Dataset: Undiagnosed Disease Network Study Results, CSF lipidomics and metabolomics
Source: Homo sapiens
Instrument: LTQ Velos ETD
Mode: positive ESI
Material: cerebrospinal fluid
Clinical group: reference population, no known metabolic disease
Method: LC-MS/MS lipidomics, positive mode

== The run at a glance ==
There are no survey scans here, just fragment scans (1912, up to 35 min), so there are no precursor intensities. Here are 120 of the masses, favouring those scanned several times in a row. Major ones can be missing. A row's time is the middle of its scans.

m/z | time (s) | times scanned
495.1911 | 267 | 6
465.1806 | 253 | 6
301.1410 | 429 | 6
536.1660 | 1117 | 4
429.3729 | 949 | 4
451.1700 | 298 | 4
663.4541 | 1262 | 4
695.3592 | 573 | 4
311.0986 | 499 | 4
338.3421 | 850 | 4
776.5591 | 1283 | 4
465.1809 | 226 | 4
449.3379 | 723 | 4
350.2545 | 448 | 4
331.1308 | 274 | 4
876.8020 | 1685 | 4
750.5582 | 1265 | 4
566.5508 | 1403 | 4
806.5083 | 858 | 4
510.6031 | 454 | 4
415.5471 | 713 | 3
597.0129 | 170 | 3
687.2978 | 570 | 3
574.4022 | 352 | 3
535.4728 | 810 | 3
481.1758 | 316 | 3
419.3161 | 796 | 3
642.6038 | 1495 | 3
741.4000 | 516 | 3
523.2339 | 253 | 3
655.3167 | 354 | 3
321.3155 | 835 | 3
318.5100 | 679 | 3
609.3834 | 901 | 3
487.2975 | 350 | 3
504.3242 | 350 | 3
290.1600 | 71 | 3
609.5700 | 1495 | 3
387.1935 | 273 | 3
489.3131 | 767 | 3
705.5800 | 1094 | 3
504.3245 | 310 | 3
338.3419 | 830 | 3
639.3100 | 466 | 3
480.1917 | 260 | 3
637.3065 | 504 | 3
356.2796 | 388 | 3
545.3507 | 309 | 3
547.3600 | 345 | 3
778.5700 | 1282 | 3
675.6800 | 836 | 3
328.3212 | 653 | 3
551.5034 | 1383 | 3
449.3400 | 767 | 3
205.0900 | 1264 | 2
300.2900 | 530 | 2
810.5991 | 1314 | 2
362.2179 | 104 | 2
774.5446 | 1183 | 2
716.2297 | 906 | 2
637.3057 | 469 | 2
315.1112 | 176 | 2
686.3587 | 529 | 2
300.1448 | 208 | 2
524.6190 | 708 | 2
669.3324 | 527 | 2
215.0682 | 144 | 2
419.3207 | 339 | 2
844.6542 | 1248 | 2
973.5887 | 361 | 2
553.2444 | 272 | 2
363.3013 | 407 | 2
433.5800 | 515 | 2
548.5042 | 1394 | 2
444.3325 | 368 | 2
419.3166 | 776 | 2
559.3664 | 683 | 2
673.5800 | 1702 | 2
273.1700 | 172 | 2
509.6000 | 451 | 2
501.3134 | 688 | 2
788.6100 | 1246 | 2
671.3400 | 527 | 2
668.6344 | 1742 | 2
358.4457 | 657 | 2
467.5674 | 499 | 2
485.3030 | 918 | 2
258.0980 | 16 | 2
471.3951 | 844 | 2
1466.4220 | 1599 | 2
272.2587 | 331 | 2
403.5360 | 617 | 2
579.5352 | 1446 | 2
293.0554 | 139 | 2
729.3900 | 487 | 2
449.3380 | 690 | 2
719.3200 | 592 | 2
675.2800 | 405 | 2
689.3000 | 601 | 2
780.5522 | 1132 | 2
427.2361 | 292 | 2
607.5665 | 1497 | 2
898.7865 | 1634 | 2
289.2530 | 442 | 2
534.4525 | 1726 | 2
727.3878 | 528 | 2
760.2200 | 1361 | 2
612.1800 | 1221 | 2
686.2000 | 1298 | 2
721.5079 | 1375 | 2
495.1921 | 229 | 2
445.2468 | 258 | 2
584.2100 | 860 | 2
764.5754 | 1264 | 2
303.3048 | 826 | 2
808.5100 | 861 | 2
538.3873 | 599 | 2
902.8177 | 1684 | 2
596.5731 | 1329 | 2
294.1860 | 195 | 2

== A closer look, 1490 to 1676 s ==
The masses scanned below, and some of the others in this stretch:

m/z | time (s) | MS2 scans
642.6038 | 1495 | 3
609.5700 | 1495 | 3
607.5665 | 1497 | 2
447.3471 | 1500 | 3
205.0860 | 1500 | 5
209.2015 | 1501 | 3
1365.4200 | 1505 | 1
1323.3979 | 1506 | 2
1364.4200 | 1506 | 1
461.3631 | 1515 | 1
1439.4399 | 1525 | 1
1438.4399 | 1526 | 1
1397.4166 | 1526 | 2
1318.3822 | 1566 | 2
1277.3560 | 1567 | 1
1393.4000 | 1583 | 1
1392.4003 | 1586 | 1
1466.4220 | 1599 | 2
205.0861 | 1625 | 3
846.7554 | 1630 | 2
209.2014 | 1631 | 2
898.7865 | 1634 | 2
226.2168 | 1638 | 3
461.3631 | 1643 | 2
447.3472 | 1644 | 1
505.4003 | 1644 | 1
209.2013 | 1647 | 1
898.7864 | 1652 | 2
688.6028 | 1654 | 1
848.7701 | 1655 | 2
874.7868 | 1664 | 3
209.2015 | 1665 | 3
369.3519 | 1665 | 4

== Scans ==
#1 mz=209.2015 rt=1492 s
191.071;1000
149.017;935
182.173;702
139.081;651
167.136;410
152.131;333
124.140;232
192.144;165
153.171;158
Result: Best ion formula, uncertain: C13H25N2+. This scan alone may not settle the call. Much of the strong signal is not assigned to this ion.

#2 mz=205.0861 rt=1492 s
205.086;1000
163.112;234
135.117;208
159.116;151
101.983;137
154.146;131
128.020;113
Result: Ion formula C12H13O3+; adduct and structure open. This scan alone may not settle the call.

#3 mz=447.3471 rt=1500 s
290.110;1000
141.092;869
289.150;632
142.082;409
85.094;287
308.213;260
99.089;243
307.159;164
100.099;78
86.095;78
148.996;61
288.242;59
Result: Best ion formula, uncertain: C28H47O4+. Much of the strong signal is not assigned to this ion.

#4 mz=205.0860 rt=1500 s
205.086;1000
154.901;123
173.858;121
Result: Ion formula C12H13O3+; adduct and structure open. This scan alone may not settle the call.

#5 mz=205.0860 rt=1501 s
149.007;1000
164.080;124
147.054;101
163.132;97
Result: Best ion formula, uncertain: C12H13O3+. Much of the strong signal is not assigned to this ion.

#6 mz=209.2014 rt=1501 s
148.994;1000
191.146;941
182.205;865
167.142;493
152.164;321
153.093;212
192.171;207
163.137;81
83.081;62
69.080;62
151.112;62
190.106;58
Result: Ion formula C13H25N2+; adduct and structure open. This scan alone may not settle the call. Much of the strong signal is not assigned to this ion.

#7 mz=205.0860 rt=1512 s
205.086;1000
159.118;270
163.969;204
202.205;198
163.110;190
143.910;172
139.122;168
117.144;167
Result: Best ion formula, uncertain: C12H13O3+. This scan alone may not settle the call.

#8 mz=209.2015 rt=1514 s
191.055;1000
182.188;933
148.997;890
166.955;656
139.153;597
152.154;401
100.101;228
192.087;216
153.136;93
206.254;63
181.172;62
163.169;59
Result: Ion formula C13H25N2+; adduct and structure open. This scan alone may not settle the call. Much of the strong signal is not assigned to this ion.

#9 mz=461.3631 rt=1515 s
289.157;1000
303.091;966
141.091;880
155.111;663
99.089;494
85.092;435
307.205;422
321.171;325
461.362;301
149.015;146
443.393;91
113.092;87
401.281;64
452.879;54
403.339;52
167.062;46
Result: Ion formula C29H49O4+; adduct and structure open. This scan alone may not settle the call. Much of the strong signal is not assigned to this ion.

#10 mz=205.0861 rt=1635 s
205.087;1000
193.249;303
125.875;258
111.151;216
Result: Best ion formula, uncertain: C12H13O3+.

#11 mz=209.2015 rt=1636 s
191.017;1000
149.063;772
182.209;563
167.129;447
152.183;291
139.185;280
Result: Best ion formula, uncertain: C13H25N2+. This scan alone may not settle the call. Much of the strong signal is not assigned to this ion.

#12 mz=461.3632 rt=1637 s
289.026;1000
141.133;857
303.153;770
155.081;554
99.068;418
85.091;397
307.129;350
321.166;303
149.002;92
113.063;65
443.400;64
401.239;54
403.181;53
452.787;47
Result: Best ion formula, uncertain: C29H49O4+. Another ion of the same compound would help confirm this. Much of the strong signal is not assigned to this ion.

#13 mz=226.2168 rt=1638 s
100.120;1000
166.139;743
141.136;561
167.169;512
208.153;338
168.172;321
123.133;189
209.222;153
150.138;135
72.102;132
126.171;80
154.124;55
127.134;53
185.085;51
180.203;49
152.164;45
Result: Best ion formula, uncertain: C14H28NO+. This scan alone may not settle the call. Much of the strong signal is not assigned to this ion.

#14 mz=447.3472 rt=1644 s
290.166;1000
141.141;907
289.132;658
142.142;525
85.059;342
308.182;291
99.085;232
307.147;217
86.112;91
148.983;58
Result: Best ion formula, uncertain: C28H47O4+. This scan alone may not settle the call. Much of the strong signal is not assigned to this ion.

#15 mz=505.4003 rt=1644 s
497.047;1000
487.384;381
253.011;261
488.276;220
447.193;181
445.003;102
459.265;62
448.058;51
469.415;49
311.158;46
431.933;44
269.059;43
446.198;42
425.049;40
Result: Best ion formula, uncertain: C30H53N2O4+. This scan alone may not settle the call.

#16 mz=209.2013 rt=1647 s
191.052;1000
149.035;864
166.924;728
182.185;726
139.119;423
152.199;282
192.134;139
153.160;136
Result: Ion formula C13H25N2+; adduct and structure open. This scan alone may not settle the call. Much of the strong signal is not assigned to this ion.

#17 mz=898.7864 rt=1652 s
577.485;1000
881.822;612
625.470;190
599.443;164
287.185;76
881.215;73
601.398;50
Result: Likely formula C57H100O6 ([M+NH4]+, ion C57H104NO6+). Confidence 0.81.
Peaks: m/z 577.485 C36H65O5+ | m/z 287.185 C15H27O5+

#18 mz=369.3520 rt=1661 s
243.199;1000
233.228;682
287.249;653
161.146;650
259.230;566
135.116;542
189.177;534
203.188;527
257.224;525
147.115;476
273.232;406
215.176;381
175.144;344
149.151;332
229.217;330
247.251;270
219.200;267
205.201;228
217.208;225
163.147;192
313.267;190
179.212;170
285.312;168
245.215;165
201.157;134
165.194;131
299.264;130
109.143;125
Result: Not annotated.

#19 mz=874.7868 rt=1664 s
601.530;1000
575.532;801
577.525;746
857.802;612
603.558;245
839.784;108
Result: Best ion formula, uncertain: C55H104NO6+.

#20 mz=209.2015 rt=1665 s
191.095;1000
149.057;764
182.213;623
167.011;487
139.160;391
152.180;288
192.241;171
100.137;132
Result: Ion formula C13H25N2+; adduct and structure open. This scan alone may not settle the call. Much of the strong signal is not assigned to this ion.

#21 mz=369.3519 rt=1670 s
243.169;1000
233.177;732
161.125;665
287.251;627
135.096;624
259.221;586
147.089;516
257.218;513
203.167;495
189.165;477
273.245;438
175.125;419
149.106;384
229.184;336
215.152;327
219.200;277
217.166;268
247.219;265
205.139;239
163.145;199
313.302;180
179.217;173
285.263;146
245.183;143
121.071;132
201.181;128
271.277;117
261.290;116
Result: Ion formula C27H45+; adduct and structure open. This scan alone may not settle the call. Much of the strong signal is not assigned to this ion.

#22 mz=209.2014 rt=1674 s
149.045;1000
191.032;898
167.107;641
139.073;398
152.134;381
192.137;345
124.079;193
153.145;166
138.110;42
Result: Ion formula C13H25N2+; adduct and structure open. This scan alone may not settle the call. Much of the strong signal is not assigned to this ion.

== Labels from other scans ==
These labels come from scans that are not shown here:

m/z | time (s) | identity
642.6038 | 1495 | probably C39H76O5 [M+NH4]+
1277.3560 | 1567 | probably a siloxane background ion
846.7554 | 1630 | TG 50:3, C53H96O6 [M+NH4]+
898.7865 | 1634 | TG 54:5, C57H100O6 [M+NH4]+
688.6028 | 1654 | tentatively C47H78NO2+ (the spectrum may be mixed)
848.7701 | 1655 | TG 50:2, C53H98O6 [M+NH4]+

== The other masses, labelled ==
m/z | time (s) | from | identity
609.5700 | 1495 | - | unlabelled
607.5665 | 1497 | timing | probably [M+H-H2O]+ of the molecule that gives 642.6038 (C39H76O5)
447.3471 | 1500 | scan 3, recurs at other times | tentatively C28H47O4+ (the spectrum may be mixed) (perhaps background, or a peak's tail)
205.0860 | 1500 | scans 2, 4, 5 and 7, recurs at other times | probably C12H13O3+ (perhaps background, or a peak's tail)
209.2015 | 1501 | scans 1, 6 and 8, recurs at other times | tentatively C13H25N2+ (the spectrum may be mixed) (perhaps background, or a peak's tail)
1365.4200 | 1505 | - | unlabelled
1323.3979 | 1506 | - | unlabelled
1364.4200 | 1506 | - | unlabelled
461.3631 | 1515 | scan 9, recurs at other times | probably C29H49O4+ (the spectrum may be mixed) (perhaps background, or a peak's tail)
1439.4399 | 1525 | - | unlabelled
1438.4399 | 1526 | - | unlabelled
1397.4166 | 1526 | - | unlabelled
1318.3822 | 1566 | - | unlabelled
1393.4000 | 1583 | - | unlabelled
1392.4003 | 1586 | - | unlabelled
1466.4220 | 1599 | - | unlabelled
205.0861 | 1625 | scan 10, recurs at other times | tentatively C12H13O3+ (perhaps background, or a peak's tail)
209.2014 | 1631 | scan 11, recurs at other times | tentatively C13H25N2+ (the spectrum may be mixed) (perhaps background, or a peak's tail)
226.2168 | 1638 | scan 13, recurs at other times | tentatively C14H28NO+ (the spectrum may be mixed) (perhaps background, or a peak's tail)
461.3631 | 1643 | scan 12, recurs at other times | tentatively C29H49O4+ (the spectrum may be mixed) (perhaps background, or a peak's tail)
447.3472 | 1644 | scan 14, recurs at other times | tentatively C28H47O4+ (the spectrum may be mixed) (perhaps background, or a peak's tail)
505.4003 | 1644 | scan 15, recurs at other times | tentatively C30H53N2O4+ (perhaps background, or a peak's tail)
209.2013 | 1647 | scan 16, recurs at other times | probably C13H25N2+ (the spectrum may be mixed) (perhaps background, or a peak's tail)
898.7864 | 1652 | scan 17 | probably C57H100O6 [M+NH4]+
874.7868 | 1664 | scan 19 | tentatively C55H104NO6+
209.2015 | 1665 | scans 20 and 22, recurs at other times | probably C13H25N2+ (the spectrum may be mixed) (perhaps background, or a peak's tail)
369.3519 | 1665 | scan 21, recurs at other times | probably C27H45+ (the spectrum may be mixed) (perhaps background, or a peak's tail)

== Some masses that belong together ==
- At 1495 s, 2 masses probably come from one molecule, C39H76O5: 642.6038 [M+NH4]+ and 607.5665 [M+H-H2O]+.